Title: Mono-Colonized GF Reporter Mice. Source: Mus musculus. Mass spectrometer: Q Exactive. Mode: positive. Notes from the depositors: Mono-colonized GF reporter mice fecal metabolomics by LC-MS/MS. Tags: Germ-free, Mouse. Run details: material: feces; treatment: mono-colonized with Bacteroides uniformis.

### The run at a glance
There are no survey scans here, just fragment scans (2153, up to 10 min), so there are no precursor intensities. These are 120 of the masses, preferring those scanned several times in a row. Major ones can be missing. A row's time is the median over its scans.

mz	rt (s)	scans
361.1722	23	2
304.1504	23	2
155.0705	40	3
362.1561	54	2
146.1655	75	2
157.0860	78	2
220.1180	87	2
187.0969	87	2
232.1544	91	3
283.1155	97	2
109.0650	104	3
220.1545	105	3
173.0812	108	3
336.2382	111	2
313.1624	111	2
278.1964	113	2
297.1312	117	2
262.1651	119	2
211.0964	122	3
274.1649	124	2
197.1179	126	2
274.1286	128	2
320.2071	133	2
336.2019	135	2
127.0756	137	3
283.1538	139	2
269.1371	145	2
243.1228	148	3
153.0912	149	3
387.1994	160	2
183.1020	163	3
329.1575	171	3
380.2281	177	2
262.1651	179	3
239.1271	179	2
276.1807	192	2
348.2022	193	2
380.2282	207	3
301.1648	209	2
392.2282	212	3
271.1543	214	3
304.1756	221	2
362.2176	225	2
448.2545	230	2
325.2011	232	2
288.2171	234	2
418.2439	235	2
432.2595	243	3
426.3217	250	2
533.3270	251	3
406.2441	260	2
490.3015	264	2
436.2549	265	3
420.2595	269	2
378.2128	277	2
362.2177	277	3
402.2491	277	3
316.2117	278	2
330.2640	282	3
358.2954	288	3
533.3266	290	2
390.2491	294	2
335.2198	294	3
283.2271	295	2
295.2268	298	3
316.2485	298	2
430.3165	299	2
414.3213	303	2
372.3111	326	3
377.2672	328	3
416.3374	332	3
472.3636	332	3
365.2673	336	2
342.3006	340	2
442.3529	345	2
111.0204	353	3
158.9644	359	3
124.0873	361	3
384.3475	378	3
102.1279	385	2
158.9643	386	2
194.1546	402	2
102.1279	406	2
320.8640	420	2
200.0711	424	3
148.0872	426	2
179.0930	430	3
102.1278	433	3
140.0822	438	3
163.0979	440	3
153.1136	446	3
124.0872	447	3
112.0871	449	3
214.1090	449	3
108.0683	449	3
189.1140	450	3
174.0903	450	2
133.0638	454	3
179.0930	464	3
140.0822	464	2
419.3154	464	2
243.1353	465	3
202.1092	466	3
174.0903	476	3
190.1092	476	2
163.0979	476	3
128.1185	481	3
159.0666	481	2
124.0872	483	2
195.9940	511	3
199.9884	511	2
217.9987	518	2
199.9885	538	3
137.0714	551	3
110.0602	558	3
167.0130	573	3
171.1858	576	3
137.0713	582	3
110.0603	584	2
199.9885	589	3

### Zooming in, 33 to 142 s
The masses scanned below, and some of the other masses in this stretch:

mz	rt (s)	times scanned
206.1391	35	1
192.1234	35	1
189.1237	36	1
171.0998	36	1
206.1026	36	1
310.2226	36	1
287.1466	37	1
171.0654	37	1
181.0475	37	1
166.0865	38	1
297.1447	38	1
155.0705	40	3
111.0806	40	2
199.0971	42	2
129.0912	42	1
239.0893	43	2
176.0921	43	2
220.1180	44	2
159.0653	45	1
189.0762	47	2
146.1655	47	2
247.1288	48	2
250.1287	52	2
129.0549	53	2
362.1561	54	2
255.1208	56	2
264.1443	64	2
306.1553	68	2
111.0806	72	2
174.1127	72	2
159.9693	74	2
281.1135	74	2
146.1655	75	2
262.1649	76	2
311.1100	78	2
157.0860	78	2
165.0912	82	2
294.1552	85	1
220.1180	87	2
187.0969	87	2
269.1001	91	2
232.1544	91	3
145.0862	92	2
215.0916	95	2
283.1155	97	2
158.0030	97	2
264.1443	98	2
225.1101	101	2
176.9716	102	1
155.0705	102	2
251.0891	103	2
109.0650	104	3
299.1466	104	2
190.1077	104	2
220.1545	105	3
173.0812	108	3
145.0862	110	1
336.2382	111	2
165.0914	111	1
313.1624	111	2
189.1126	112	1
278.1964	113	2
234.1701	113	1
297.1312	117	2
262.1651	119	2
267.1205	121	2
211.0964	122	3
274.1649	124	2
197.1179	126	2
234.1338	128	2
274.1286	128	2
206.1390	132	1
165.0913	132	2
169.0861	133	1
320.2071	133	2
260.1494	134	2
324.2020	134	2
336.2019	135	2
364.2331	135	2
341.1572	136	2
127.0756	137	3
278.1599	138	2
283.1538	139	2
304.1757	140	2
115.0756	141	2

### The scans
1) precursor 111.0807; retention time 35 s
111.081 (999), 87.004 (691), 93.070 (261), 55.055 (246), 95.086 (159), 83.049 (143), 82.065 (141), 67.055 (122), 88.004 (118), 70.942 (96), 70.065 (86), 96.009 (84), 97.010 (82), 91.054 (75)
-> Mass differences fit H2O to 93.070, C2H4 to 83.049. Low-mass fragments fit 95.086 C7H11+, 93.070 C7H9+, 83.049 C5H7O+, 82.065 C5H8N+, 70.065 C4H8N+, 67.055 C5H7+, 55.055 C4H7+.

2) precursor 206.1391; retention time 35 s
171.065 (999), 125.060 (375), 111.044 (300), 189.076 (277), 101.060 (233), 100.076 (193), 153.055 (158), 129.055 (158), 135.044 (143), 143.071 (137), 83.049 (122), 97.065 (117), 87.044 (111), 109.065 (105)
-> Best ion formula, uncertain: C9H20NO4+. Another ion of the same compound would help confirm this.
Assigned peaks: 143.071 C7H11O3+; 129.055 C6H9O3+; 125.060 C7H9O2+; 111.044 C6H7O2+; 109.065 C7H9O+; 101.060 C5H9O2+; 100.076 C5H10NO+; 97.065 C6H9O+; 87.044 C4H7O2+; 83.049 C5H7O+

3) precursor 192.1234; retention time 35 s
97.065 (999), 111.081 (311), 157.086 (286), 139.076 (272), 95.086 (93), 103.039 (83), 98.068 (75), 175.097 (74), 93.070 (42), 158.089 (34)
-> Ion formula C8H18NO4+; adduct and structure open.
Assigned peaks: 175.097 C8H15O4+ loss of NH3; 157.086 C8H13O3+ loss of H2O + NH3; 139.076 C8H11O2+ loss of 2 H2O + NH3; 111.081 C7H11O+; 103.039 C4H7O3+ loss of C4H11NO; 97.065 C6H9O+; 95.086 C7H11+; 93.070 C7H9+

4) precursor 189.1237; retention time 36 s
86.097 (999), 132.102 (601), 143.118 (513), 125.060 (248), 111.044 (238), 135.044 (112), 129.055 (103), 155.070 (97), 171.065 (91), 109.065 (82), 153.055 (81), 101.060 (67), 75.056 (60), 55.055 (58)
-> Ion formula C8H17N2O3+; adduct and structure open. Likely class: Carboxylic acids and derivatives.
Assigned peaks: 143.118 C7H15N2O+ loss of CH2O2; 132.102 C6H14NO2+ loss of C2H3NO; 129.055 C6H9O3+ loss of C2H8N2; 125.060 C7H9O2+; 111.044 C6H7O2+; 109.065 C7H9O+; 101.060 C5H9O2+ loss of C3H8N2O; 86.097 C5H12N+; 75.056 C2H7N2O+; 55.055 C4H7+

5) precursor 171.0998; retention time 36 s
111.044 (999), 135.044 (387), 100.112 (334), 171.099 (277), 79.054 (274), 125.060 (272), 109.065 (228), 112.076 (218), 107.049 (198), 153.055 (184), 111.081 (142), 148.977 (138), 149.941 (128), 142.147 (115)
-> Low-mass fragments fit 125.060 C7H9O2+, 112.076 C6H10NO+, 111.081 C7H11O+, 111.044 C6H7O2+, 109.065 C7H9O+, 79.054 C6H7+.

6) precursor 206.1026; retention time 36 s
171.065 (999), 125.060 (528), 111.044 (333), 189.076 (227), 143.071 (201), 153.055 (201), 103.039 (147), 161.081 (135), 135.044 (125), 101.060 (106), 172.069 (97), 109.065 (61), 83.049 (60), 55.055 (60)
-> C8H16NO5+; most likely C8H12O5 as [M+NH4]+. No structure assigned.
Assigned peaks: 189.076 C8H13O5+ loss of NH3; 171.065 C8H11O4+ loss of H2O + NH3; 161.081 C7H13O4+ loss of CH3NO; 153.055 C8H9O3+ loss of 2 H2O + NH3; 143.071 C7H11O3+ loss of CH5NO2; 135.044 C8H7O2+; 125.060 C7H9O2+; 111.044 C6H7O2+; 109.065 C7H9O+; 103.039 C4H7O3+; 101.060 C5H9O2+; 83.049 C5H7O+; 55.055 C4H7+

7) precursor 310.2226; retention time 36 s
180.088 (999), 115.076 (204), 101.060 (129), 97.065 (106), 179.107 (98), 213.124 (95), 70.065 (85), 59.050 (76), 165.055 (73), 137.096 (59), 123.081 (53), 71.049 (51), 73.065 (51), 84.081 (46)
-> Best ion formula, uncertain: C14H32NO6+. A better scan would help confirm this.

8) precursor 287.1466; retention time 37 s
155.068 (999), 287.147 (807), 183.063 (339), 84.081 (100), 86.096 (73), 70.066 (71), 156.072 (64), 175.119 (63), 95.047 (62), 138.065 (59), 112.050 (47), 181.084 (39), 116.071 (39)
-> Low-mass fragments fit 86.096 C5H12N+, 84.081 C5H10N+, 70.066 C4H8N+.

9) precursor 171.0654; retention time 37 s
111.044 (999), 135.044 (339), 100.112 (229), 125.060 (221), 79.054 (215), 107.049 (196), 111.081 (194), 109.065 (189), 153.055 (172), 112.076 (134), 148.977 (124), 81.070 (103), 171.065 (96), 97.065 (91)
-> Appears at about the same time as scan 6, and the two masses fit one molecule, C8H12O5, as [M+NH4]+ there and [M+H-H2O]+ here. So this ion is probably C8H11O4+.
Assigned peaks: 171.065 C8H11O4+ (precursor); 153.055 C8H9O3+ loss of H2O; 135.044 C8H7O2+ loss of 2 H2O; 125.060 C7H9O2+ loss of CH2O2; 111.044 C6H7O2+ loss of C2H4O2; 109.065 C7H9O+ loss of CH2O3; 107.049 C7H7O+ loss of CH2O2 + H2O; 97.065 C6H9O+ loss of C2H2O3; 81.070 C6H9+ loss of C2H2O4; 79.054 C6H7+ loss of C2H4O4
Structure candidates for C8H10O4 [M+H]+, most likely first: 0.07 3,4-dihydroxyphenylglycol, OCC(O)c1ccc(O)c(O)c1; 0.04 1,6-Dihydroxy-4-methylcyclohexa-2,4-diene-1-carboxylic acid, CC1=CC(O)C(O)(C(=O)O)C=C1; 0.89 something else

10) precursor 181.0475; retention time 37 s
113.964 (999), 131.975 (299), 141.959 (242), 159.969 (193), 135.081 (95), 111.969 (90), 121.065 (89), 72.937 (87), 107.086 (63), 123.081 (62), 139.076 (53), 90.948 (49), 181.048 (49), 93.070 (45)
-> Ion formula C7H10NaO4+; adduct and structure open. Another ion of the same compound would help confirm this. Some main peaks are unassigned, so the spectrum may be mixed.

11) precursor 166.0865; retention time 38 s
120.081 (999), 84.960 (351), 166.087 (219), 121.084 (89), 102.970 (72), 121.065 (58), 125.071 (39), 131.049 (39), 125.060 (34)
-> [M+H]+ of C9H11NO2, probably Phenylalanine, NC(Cc1ccccc1)C(=O)O.
Assigned peaks: 166.087 C9H12NO2+ (precursor); 121.065 C8H9O+ loss of CH3NO; 120.081 C8H10N+ phenylalanine immonium
Structure candidates for C9H11NO2 [M+H]+, most likely first: 0.82 Phenylalanine, NC(Cc1ccccc1)C(=O)O; 0.18 something else

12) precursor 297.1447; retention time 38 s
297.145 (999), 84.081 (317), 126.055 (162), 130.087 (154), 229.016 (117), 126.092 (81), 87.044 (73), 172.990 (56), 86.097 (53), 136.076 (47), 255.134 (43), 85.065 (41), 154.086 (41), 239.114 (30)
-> C14H21N2O5+; most likely C14H20N2O5 as [M+H]+. No structure assigned. Likely class: Carboxylic acids and derivatives.
Assigned peaks: 297.145 C14H21N2O5+ (precursor); 255.134 C12H19N2O4+ loss of C2H2O; 154.086 C8H12NO2+; 136.076 C8H10NO+; 130.087 C6H12NO2+; 126.092 C7H12NO+; 126.055 C6H8NO2+; 87.044 C4H7O2+; 86.097 C5H12N+; 85.065 C5H9O+; 84.081 C5H10N+
Structure candidates, most likely first: 0.07 CC(=O)NC(CCCCn1ccc(=O)c(O)c1C)C(=O)O as [M+H]+ (in silico); 0.06 CC(=O)NC(CCCC[n+]1cc(O)cc(CO)c1)C(=O)O as [M]+; 0.05 CC(=O)NC(CCCCn1cc(O)c(=O)cc1C)C(=O)O as [M+H]+ (in silico); 0.82 something else

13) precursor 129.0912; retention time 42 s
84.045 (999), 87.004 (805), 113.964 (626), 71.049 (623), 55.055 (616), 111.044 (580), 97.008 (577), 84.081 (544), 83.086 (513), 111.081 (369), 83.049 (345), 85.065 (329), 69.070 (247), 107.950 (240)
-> Mass differences fit H2O to 111.081, CH2O2 to 83.086, C2H6O to 83.049, C2H4O2 to 69.070. Low-mass fragments fit 111.081 C7H11O+, 85.065 C5H9O+, 84.081 C5H10N+, 84.045 C4H6NO+, 83.086 C6H11+, 83.049 C5H7O+, 71.049 C4H7O+, 69.070 C5H9+, 55.055 C4H7+.

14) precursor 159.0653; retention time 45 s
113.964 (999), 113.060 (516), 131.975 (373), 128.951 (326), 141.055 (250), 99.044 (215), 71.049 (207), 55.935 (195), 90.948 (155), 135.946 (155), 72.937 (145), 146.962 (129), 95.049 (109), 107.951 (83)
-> C7H11O4+; most likely C7H10O4 as [M+H]+. No structure assigned. Some main peaks are unassigned, so the spectrum may be mixed.

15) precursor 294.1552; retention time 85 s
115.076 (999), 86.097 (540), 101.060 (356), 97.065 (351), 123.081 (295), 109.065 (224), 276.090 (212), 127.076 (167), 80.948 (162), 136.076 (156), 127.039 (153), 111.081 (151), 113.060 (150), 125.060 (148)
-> Best ion formula, uncertain: C12H24NO7+.
Assigned peaks: 136.076 C8H10NO+; 127.076 C7H11O2+; 127.039 C6H7O3+; 125.060 C7H9O2+; 115.076 C6H11O2+; 113.060 C6H9O2+; 111.081 C7H11O+; 109.065 C7H9O+; 101.060 C5H9O2+; 97.065 C6H9O+; 86.097 C5H12N+

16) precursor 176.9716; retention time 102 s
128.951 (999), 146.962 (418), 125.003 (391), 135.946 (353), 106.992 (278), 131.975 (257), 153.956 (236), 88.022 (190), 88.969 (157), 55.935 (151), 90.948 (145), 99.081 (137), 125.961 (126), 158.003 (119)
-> Reads as inorganic or metal-containing ion.

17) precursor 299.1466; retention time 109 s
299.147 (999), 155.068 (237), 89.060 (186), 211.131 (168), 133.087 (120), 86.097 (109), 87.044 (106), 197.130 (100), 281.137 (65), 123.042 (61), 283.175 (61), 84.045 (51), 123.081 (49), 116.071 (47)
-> Mass differences fit H2O to 281.137. Low-mass fragments fit 133.087 C6H13O3+, 116.071 C5H10NO2+, 89.060 C4H9O2+, 87.044 C4H7O2+, 86.097 C5H12N+, 84.045 C4H6NO+.

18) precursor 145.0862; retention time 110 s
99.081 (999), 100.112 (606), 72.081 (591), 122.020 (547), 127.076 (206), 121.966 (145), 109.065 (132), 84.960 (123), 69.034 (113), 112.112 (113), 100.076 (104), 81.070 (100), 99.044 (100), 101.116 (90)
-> C7H13O3+; most likely C7H12O3 as [M+H]+. No structure assigned. Some main peaks are unassigned, so the spectrum may be mixed.

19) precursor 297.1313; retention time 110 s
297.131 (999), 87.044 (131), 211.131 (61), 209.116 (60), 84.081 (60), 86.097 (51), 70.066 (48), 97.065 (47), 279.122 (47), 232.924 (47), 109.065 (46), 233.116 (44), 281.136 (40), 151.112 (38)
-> Mass differences fit H2O to 279.122, CH2O2 + H2O to 233.116, C3H2O3 to 211.131. Low-mass fragments fit 151.112 C10H15O+, 109.065 C7H9O+, 97.065 C6H9O+, 87.044 C4H7O2+, 86.097 C5H12N+, 84.081 C5H10N+, 70.066 C4H8N+.

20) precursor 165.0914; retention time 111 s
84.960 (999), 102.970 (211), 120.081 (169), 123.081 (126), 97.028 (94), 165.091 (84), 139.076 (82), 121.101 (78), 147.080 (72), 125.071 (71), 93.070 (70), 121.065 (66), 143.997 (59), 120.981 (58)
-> Low-mass fragments fit 139.076 C8H11O2+, 125.071 C6H9N2O+, 121.065 C8H9O+, 120.081 C8H10N+, 97.028 C5H5O2+, 93.070 C7H9+.

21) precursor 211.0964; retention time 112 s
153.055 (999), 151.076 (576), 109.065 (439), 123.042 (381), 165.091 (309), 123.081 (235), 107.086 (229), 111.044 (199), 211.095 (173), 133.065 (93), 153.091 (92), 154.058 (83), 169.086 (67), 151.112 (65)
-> Ion formula C11H15O4+; adduct and structure open. A better scan would help confirm this.
Assigned peaks: 211.095 C11H15O4+ (precursor); 169.086 C9H13O3+ loss of C2H2O; 165.091 C10H13O2+ loss of CH2O2; 153.091 C9H13O2+ loss of C2H2O2; 153.055 C8H9O3+ loss of C3H6O; 151.076 C9H11O2+ loss of C2H4O2; 133.065 C9H9O+ loss of C2H6O3; 111.044 C6H7O2+; 109.065 C7H9O+; 107.086 C8H11+

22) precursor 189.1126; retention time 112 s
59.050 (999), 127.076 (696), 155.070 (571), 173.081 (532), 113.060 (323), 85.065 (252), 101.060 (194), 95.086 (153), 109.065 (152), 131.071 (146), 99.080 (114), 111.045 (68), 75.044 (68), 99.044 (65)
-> Best ion formula, uncertain: C9H17O4+. A better scan would help confirm this.
Assigned peaks: 173.081 C8H13O4+ loss of CH4; 155.070 C8H11O3+; 131.071 C6H11O3+ loss of C3H6O; 127.076 C7H11O2+ loss of C2H6O2; 113.060 C6H9O2+ loss of C3H8O2; 111.045 C6H7O2+; 109.065 C7H9O+; 101.060 C5H9O2+ loss of C4H8O2; 99.080 C6H11O+ loss of C3H6O3; 99.044 C5H7O2+ loss of C4H10O2; 95.086 C7H11+ loss of C2H6O4; 85.065 C5H9O+; 75.044 C3H7O2+; 59.050 C3H7O+

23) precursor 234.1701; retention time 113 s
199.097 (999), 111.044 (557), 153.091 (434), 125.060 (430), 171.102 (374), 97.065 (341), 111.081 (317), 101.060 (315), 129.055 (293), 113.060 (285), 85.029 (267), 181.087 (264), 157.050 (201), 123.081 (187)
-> Best ion formula, uncertain: C11H24NO4+.
Assigned peaks: 171.102 C9H15O3+; 153.091 C9H13O2+; 125.060 C7H9O2+; 113.060 C6H9O2+; 111.081 C7H11O+; 111.044 C6H7O2+; 101.060 C5H9O2+; 97.065 C6H9O+; 85.029 C4H5O2+

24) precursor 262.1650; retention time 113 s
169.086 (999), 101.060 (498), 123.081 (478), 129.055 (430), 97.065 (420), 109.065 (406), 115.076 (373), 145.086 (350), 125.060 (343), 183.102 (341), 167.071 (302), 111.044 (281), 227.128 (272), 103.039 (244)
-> Best ion formula, uncertain: C12H24NO5+.
Assigned peaks: 227.128 C12H19O4+ loss of H2O + NH3; 183.102 C10H15O3+; 169.086 C9H13O3+; 167.071 C9H11O3+; 145.086 C7H13O3+; 129.055 C6H9O3+; 125.060 C7H9O2+; 115.076 C6H11O2+; 111.044 C6H7O2+; 109.065 C7H9O+; 103.039 C4H7O3+; 101.060 C5H9O2+; 97.065 C6H9O+

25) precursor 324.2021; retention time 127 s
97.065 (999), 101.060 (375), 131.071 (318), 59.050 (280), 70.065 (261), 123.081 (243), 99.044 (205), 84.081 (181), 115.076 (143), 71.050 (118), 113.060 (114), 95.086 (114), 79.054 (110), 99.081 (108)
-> Ion formula C14H30NO7+; adduct and structure open.
Assigned peaks: 131.071 C6H11O3+; 115.076 C6H11O2+; 113.060 C6H9O2+; 101.060 C5H9O2+; 99.081 C6H11O+; 99.044 C5H7O2+; 97.065 C6H9O+; 95.086 C7H11+; 79.054 C6H7+; 71.050 C4H7O+; 59.050 C3H7O+

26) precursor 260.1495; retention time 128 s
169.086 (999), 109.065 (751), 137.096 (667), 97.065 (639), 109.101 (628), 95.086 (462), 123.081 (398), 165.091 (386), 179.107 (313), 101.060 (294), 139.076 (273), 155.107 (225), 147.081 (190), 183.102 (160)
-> Ion formula C12H22NO5+; adduct and structure open.
Assigned peaks: 183.102 C10H15O3+ loss of C2H7NO2; 179.107 C11H15O2+; 169.086 C9H13O3+ loss of C3H9NO2; 165.091 C10H13O2+; 155.107 C9H15O2+; 147.081 C10H11O+; 139.076 C8H11O2+; 109.101 C8H13+; 109.065 C7H9O+; 101.060 C5H9O2+; 97.065 C6H9O+; 95.086 C7H11+

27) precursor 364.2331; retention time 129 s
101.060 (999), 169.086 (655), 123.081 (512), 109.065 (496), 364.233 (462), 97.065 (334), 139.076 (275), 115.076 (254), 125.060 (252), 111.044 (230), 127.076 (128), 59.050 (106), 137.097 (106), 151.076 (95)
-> C17H34NO7+; most likely C17H30O7 as [M+NH4]+. No structure assigned.
Assigned peaks: 364.233 C17H34NO7+ (precursor); 169.086 C9H13O3+; 151.076 C9H11O2+; 139.076 C8H11O2+; 127.076 C7H11O2+; 125.060 C7H9O2+; 115.076 C6H11O2+; 111.044 C6H7O2+; 109.065 C7H9O+; 101.060 C5H9O2+; 97.065 C6H9O+; 59.050 C3H7O+

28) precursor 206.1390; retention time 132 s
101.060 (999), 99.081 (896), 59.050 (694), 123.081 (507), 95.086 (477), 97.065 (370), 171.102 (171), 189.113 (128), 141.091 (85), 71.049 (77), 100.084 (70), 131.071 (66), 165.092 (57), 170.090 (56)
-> C9H20NO4+; most likely C9H16O4 as [M+NH4]+. No structure assigned.
Assigned peaks: 189.113 C9H17O4+ loss of NH3; 171.102 C9H15O3+ loss of H2O + NH3; 141.091 C8H13O2+; 131.071 C6H11O3+ loss of C3H9NO; 101.060 C5H9O2+; 99.081 C6H11O+; 97.065 C6H9O+; 95.086 C7H11+; 71.049 C4H7O+; 59.050 C3H7O+

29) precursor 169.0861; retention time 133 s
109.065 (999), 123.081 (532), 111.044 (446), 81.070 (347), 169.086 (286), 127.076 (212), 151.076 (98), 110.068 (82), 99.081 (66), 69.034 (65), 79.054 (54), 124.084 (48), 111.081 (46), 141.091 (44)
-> Ion formula C9H13O3+; adduct and structure open.
Assigned peaks: 169.086 C9H13O3+ (precursor); 151.076 C9H11O2+ loss of H2O; 141.091 C8H13O2+ loss of CO; 127.076 C7H11O2+ loss of C2H2O; 111.081 C7H11O+ loss of C2H2O2; 111.044 C6H7O2+ loss of C3H6O; 109.065 C7H9O+ loss of C2H4O2; 99.081 C6H11O+ loss of C3H2O2; 81.070 C6H9+ loss of C3H4O3; 79.054 C6H7+ loss of C3H6O3; 69.034 C4H5O+

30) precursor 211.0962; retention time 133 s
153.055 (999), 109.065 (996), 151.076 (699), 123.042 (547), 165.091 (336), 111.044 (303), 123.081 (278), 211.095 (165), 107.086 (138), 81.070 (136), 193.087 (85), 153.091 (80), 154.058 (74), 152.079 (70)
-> C11H15O4+; most likely C11H14O4 as [M+H]+. No structure assigned.
Assigned peaks: 211.095 C11H15O4+ (precursor); 193.087 C11H13O3+ loss of H2O; 165.091 C10H13O2+ loss of CH2O2; 153.091 C9H13O2+ loss of C2H2O2; 153.055 C8H9O3+ loss of C3H6O; 151.076 C9H11O2+ loss of C2H4O2; 111.044 C6H7O2+; 109.065 C7H9O+; 107.086 C8H11+; 81.070 C6H9+

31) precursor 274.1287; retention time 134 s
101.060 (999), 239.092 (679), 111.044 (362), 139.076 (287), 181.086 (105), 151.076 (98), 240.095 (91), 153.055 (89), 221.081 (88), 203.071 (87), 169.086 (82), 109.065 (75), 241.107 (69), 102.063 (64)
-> Ion formula C12H20NO6+; adduct and structure open.
Assigned peaks: 239.092 C12H15O5+ loss of H2O + NH3; 221.081 C12H13O4+ loss of 2 H2O + NH3; 203.071 C12H11O3+; 181.086 C10H13O3+ loss of C2H7NO3; 169.086 C9H13O3+; 153.055 C8H9O3+; 151.076 C9H11O2+; 139.076 C8H11O2+; 111.044 C6H7O2+; 109.065 C7H9O+; 101.060 C5H9O2+

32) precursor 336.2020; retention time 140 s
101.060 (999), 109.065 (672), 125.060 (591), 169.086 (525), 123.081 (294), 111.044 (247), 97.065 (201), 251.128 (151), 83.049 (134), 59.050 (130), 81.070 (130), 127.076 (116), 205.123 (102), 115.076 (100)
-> C15H30NO7+; most likely C15H26O7 as [M+NH4]+. No structure assigned.
Assigned peaks: 251.128 C14H19O4+; 205.123 C13H17O2+; 169.086 C9H13O3+; 127.076 C7H11O2+; 125.060 C7H9O2+; 115.076 C6H11O2+; 111.044 C6H7O2+; 109.065 C7H9O+; 101.060 C5H9O2+; 97.065 C6H9O+; 83.049 C5H7O+; 81.070 C6H9+; 59.050 C3H7O+

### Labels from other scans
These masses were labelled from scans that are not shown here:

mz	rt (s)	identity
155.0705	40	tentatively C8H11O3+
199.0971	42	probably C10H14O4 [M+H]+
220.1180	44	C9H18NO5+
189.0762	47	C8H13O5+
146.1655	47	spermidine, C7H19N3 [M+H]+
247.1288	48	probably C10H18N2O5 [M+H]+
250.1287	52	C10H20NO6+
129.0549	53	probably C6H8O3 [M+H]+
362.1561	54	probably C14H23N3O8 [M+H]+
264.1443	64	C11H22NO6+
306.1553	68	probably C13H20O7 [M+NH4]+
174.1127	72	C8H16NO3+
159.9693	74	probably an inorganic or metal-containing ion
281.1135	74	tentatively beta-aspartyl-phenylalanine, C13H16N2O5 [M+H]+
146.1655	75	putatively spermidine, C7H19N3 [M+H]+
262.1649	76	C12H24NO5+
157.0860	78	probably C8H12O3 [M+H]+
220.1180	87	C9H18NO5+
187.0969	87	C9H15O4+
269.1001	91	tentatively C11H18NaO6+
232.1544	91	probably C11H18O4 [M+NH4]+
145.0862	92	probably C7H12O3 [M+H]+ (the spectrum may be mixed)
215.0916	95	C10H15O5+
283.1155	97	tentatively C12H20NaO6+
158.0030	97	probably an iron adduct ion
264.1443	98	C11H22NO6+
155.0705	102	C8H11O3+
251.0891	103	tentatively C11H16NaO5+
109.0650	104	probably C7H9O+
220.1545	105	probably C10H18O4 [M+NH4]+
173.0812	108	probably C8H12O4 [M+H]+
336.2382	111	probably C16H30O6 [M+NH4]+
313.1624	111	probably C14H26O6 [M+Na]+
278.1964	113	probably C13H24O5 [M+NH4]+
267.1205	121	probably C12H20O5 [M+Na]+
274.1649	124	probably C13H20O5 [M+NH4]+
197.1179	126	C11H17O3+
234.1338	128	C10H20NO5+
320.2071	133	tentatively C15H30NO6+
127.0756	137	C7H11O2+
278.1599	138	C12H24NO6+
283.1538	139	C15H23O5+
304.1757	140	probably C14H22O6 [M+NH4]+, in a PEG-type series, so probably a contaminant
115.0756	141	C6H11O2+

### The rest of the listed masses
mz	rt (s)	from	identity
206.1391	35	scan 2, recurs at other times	tentatively C9H20NO4+ (perhaps background, or a peak's tail)
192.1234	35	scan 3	C8H18NO4+
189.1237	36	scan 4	C8H17N2O3+
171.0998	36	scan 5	not assigned
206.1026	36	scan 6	probably C8H12O5 [M+NH4]+
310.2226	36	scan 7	tentatively C14H32NO6+
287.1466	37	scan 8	not assigned
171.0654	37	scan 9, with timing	probably [M+H-H2O]+ of the molecule that gives 206.1026 (C8H12O5)
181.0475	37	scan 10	probably C7H10NaO4+ (the spectrum may be mixed)
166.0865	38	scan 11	likely Phenylalanine, C9H11NO2 [M+H]+
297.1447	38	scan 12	probably C14H20N2O5 [M+H]+
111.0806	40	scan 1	not assigned
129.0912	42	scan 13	not assigned
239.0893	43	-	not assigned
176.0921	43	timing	probably [M+NH4]+ of the molecule that gives 159.0653 (C7H10O4)
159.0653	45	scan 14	probably C7H10O4 [M+H]+ (the spectrum may be mixed)
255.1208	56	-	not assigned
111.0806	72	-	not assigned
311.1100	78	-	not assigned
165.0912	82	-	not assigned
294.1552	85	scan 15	tentatively C12H24NO7+
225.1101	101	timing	probably [M+Na]+ of the molecule that gives 220.1545 (C10H18O4)
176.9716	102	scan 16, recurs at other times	probably an inorganic or metal-containing ion (perhaps background, or a peak's tail)
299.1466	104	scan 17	not assigned
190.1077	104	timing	probably [M+NH4]+ of the molecule that gives 173.0812 (C8H12O4)
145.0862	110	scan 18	probably C7H12O3 [M+H]+ (the spectrum may be mixed)
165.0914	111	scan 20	not assigned
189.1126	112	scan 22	tentatively C9H17O4+
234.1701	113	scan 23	tentatively C11H24NO4+
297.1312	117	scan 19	not assigned
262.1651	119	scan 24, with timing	probably [M+NH4]+ of the molecule that gives 267.1205 (C12H20O5)
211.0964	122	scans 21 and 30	probably C11H14O4 [M+H]+
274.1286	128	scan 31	C12H20NO6+
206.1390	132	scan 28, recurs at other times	probably C9H16O4 [M+NH4]+ (perhaps background, or a peak's tail)
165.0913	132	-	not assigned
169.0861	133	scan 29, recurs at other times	C9H13O3+ (perhaps background, or a peak's tail)
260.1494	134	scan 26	C12H22NO5+, in a PEG-type series, so probably a contaminant
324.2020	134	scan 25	C14H30NO7+
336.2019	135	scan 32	probably C15H26O7 [M+NH4]+
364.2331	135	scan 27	probably C17H30O7 [M+NH4]+
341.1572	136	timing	probably [M+Na]+ of the molecule that gives 336.2019 (C15H26O7)

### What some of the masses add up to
- At 36 s, 2 masses probably come from one molecule, C8H12O5: 206.1026 [M+NH4]+ and 171.0654 [M+H-H2O]+.
- At 45 s, 2 masses probably come from one molecule, C7H10O4: 159.0653 [M+H]+ and 176.0921 [M+NH4]+.
- At 105 s, 2 masses probably come from one molecule, C10H18O4: 220.1545 [M+NH4]+ and 225.1101 [M+Na]+.
- At 108 s, 2 masses probably come from one molecule, C8H12O4: 173.0812 [M+H]+ and 190.1077 [M+NH4]+.
- At 121 s, 2 masses probably come from one molecule, C12H20O5: 267.1205 [M+Na]+ and 262.1651 [M+NH4]+.
- At 135 s, 2 masses probably come from one molecule, C15H26O7: 336.2019 [M+NH4]+ and 341.1572 [M+Na]+.